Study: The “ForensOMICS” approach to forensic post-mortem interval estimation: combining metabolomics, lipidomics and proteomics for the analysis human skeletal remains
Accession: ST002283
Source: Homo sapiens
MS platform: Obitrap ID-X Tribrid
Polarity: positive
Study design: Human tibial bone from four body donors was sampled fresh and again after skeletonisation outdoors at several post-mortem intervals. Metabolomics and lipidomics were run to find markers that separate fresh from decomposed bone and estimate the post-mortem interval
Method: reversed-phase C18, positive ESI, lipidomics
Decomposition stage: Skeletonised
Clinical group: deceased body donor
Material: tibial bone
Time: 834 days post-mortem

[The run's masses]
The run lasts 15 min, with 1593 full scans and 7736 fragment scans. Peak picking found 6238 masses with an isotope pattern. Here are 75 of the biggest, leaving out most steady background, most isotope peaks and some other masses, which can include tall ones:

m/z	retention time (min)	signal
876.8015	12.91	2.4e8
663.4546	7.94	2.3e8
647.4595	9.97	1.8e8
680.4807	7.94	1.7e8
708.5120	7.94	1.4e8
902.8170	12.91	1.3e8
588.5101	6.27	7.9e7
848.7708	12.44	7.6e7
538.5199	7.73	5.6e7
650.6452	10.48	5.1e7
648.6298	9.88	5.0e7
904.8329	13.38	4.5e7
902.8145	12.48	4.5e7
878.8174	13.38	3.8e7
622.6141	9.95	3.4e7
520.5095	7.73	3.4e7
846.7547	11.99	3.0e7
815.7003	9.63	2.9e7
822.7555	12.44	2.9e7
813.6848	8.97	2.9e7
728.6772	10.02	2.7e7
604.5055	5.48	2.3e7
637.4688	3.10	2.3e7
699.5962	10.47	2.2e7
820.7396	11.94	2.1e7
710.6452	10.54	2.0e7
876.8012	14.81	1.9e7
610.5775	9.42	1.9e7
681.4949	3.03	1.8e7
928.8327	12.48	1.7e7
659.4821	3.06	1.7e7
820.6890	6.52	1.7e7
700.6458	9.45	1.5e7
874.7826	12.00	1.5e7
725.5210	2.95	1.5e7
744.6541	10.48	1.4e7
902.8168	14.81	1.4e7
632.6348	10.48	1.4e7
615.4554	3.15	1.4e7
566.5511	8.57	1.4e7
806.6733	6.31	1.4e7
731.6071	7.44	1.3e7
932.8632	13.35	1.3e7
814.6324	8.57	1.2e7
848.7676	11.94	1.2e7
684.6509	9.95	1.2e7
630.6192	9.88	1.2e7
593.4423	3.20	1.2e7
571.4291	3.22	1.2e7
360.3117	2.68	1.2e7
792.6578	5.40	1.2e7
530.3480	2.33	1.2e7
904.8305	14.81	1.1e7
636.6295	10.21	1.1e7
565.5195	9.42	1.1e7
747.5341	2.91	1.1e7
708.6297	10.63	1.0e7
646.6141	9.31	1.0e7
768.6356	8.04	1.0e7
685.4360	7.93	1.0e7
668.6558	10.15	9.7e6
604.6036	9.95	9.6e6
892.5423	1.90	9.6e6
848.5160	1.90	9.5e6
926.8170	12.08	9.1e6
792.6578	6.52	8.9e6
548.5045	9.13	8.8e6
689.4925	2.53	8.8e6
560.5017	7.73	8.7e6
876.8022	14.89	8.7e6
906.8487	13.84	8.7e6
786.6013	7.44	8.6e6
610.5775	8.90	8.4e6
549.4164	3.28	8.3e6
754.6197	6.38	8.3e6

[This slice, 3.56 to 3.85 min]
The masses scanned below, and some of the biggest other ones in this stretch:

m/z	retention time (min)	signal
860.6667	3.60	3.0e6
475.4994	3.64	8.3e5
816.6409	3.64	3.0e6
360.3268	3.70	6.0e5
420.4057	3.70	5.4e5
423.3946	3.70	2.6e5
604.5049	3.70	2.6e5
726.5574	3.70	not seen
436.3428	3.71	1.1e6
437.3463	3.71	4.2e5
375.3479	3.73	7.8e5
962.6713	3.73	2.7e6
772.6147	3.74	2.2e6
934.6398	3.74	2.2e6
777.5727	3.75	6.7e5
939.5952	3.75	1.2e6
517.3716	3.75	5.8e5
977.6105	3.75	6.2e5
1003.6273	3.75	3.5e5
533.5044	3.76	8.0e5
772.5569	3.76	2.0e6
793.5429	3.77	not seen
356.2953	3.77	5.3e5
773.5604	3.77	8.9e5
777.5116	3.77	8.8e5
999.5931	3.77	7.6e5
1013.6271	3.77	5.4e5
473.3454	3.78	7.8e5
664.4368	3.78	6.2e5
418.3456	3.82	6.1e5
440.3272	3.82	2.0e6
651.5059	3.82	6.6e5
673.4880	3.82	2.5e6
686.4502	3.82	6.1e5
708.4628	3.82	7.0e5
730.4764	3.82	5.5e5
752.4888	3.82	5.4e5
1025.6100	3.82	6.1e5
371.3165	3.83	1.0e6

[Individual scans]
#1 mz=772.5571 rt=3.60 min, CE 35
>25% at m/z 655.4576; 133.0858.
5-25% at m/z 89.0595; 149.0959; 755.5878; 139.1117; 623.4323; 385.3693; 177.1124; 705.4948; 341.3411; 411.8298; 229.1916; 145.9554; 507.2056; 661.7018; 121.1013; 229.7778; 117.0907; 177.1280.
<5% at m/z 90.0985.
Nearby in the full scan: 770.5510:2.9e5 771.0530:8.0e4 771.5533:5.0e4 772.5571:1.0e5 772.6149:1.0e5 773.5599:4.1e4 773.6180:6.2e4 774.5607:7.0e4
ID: Fragments with one fitting formula: 149.0959 C10H13O+, 139.1117 C9H15O+, 121.1013 C9H13+, 117.0907 C6H13O2+, 89.0595 C4H9O2+. Commonly read as 89.0595 (polyethylene glycol unit), though other structures fit.

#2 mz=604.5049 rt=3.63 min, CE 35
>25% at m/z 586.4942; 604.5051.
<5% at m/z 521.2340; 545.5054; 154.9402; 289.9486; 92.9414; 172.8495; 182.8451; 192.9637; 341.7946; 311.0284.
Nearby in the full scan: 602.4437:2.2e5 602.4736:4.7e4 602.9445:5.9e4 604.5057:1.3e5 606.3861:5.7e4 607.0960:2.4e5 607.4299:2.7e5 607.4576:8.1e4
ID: Formula candidates: C36H66N3O4+, score 0.56; C34H71NO5P+, score 0.10. The first would be C36H65N3O4 as [M+H]+. Mass differences fit H2O to 586.4942.

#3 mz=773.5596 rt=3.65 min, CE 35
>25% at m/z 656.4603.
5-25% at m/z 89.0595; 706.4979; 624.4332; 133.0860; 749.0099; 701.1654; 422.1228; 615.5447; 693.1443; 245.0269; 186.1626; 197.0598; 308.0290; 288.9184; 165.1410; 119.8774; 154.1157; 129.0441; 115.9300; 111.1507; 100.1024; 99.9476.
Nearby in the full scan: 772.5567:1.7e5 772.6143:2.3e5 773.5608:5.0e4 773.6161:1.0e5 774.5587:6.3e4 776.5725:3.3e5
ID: Fragments with one fitting formula: 129.0441 C8H5N2+, 89.0595 C4H9O2+. Commonly read as 89.0595 (polyethylene glycol unit), though other structures fit. The spectrum may be mixed.

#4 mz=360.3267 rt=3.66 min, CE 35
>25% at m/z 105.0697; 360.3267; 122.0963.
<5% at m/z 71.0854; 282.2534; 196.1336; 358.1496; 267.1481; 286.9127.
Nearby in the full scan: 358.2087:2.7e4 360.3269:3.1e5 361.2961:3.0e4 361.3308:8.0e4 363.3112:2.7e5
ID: Peaks explained: 122.0963 C8H12N+, 105.0697 C8H9+. C24H42NO+; most likely C24H41NO as [M+H]+. No structure assigned. Likely class: Fatty Acyls.

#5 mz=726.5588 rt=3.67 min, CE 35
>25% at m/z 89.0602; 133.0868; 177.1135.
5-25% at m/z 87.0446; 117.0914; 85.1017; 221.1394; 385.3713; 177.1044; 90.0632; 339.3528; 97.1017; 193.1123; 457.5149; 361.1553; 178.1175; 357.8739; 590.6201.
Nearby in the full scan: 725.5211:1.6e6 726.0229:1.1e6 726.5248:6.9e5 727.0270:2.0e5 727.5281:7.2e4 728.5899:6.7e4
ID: Fragments with one fitting formula: 117.0914 C6H13O2+, 97.1017 C7H13+, 89.0602 C4H9O2+, 87.0446 C4H7O2+, 85.1017 C6H13+. Commonly read as 89.0602 (polyethylene glycol unit), though other structures fit.

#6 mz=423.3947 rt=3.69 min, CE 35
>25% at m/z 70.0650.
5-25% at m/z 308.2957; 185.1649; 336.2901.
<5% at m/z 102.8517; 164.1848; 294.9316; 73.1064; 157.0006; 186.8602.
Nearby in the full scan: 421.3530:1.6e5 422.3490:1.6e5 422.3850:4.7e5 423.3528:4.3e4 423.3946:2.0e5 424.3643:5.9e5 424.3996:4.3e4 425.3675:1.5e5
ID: Formula only (level 4): ion C26H51N2O2+; adduct uncertain.

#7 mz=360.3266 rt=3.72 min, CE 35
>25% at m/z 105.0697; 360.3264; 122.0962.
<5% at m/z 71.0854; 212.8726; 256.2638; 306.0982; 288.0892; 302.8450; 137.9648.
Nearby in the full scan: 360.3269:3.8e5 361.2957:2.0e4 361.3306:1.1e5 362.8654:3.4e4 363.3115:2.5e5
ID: C24H42NO+; most likely C24H41NO as [M+H]+. No structure assigned. Likely class: Fatty Acyls.

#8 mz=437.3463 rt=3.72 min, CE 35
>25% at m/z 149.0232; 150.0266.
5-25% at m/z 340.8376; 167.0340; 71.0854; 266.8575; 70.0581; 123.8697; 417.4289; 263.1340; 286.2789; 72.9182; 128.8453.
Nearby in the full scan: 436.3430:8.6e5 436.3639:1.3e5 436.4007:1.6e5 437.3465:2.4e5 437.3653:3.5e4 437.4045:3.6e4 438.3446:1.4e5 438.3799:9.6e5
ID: C26H46NO4+; most likely C26H42O4 as [M+NH4]+. No structure assigned. Likely class: Benzene and substituted derivatives. What was isolated is the M+1 isotope of that ion.

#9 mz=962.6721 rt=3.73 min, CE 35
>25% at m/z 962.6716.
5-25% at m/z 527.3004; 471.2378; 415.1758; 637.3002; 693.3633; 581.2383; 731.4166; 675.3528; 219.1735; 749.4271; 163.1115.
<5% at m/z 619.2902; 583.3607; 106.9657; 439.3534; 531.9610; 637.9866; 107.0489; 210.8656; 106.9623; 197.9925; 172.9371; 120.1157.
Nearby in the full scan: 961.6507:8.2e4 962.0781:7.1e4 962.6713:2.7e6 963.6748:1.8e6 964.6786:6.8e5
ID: Fragments with one fitting formula: 163.1115 C11H15O+, 107.0489 C7H7O+.

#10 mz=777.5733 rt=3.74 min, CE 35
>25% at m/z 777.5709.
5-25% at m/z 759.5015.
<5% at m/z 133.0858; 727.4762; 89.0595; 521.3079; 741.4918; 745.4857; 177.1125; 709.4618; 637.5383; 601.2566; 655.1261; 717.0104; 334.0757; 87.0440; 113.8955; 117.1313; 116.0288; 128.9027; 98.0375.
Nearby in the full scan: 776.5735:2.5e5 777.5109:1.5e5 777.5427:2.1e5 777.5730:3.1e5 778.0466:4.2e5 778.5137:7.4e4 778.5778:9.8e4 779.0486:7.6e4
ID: Ion formula probably C40H82NaO12+. Another ion of the same compound would help confirm this. The spectrum may be mixed.

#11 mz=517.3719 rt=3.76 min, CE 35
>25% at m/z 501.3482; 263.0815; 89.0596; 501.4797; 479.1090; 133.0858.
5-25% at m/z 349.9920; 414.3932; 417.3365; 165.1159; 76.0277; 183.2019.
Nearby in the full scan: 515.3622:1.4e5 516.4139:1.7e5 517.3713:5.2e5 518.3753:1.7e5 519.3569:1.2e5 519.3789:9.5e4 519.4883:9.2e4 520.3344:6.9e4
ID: Ion formula probably C26H54NaO8+. Another ion of the same compound would help confirm this. Much of the strong signal is not assigned to this ion.

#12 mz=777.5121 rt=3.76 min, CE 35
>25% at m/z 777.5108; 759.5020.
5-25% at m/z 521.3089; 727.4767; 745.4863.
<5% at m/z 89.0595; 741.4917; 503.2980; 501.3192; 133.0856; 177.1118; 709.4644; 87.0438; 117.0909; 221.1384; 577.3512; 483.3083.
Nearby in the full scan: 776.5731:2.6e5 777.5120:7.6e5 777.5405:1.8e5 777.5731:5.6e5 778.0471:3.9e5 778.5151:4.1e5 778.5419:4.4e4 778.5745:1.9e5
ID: Mass differences fit H2O to 759.5020. Fragments with one fitting formula: 89.0595 C4H9O2+. The spectrum may be mixed.

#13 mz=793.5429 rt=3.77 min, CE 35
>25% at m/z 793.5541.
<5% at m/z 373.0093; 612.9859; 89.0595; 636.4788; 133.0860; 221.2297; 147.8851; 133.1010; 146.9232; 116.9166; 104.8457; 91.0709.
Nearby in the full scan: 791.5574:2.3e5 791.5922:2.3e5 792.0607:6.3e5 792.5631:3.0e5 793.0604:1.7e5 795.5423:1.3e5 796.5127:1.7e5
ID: Ion formula probably C40H82KO12+. Another ion of the same compound would help confirm this.

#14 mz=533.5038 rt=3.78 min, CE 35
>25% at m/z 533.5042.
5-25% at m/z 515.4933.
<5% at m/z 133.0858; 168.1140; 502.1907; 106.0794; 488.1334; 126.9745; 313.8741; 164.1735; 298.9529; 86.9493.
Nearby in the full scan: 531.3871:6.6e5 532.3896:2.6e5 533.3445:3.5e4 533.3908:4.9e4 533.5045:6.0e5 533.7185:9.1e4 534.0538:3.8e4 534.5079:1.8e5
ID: Formula candidates: C34H65N2O2+, score 0.92. The first would be C34H64N2O2 as [M+H]+. Mass differences fit H2O to 515.4933.

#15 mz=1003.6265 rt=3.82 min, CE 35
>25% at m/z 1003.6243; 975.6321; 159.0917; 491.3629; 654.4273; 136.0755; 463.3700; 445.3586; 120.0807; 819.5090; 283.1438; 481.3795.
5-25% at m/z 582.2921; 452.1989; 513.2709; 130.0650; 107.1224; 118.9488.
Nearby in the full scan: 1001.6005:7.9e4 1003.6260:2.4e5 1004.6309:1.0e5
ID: Mass differences fit CO to 975.6321. Fragments with one fitting formula: 159.0917 C10H11N2+, 136.0755 C8H10NO+, 130.0650 C9H8N+, 120.0807 C8H10N+. Commonly read as 159.0917 (tryptophan immonium), 136.0755 (tyrosine immonium), 130.0650 (indole methylene), though other structures fit.

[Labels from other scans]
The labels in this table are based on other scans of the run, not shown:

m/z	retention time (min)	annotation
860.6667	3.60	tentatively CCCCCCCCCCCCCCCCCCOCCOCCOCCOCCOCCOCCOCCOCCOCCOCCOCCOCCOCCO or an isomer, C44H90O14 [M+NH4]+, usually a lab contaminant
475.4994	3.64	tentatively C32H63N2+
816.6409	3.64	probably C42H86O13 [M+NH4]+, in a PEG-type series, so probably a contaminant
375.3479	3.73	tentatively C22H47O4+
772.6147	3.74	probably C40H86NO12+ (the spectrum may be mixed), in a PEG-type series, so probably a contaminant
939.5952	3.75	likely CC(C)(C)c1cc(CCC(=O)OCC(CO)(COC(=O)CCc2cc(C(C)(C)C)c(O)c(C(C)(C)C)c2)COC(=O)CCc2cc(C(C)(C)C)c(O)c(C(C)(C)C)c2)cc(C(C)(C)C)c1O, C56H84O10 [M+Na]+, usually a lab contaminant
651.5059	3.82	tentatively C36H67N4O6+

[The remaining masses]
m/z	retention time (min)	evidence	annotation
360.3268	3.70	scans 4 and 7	probably C24H41NO [M+H]+
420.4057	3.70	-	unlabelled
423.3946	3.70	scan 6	C26H51N2O2+
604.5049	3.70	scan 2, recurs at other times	unlabelled (perhaps background, or a peak's tail)
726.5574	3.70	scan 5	unlabelled
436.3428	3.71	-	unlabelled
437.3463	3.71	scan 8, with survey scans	probably an isotope peak of 436.3428
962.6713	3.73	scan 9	unlabelled
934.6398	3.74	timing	probably [M+NH4]+ of the molecule that gives 939.5952 (C56H84O10), usually a lab contaminant
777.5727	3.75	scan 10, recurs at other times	tentatively C40H82NaO12+ (the spectrum may be mixed) (perhaps background, or a peak's tail)
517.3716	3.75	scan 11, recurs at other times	tentatively C26H54NaO8+ (the spectrum may be mixed) (perhaps background, or a peak's tail)
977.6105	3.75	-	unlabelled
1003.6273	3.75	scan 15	unlabelled
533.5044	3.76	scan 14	unlabelled
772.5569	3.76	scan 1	unlabelled
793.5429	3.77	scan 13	tentatively C40H82KO12+ (not in the survey scan, so doubtful)
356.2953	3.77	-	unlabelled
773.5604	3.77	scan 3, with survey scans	probably an isotope peak of 772.5569
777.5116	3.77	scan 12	unlabelled
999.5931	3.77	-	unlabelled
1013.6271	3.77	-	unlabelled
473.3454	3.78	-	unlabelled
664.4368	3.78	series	likely an ethoxylated polymer, in a series 44.026 Da apart in neutral mass
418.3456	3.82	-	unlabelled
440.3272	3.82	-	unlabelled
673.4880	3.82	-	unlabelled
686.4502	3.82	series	likely an ethoxylated polymer, in a series 44.026 Da apart in neutral mass
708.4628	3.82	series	likely an ethoxylated polymer, in a series 44.026 Da apart in neutral mass
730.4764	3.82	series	likely an ethoxylated polymer, in a series 44.026 Da apart in neutral mass
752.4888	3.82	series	likely an ethoxylated polymer, in a series 44.026 Da apart in neutral mass
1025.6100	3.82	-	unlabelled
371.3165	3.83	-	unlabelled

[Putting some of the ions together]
- At 3.75 min, 2 masses probably come from one molecule, likely CC(C)(C)c1cc(CCC(=O)OCC(CO)(COC(=O)CCc2cc(C(C)(C)C)c(O)c(C(C)(C)C)c2)COC(=O)CCc2cc(C(C)(C)C)c(O)c(C(C)(C)C)c2)cc(C(C)(C)C)c1O (C56H84O10), usually a lab contaminant: 939.5952 [M+Na]+ and 934.6398 [M+NH4]+.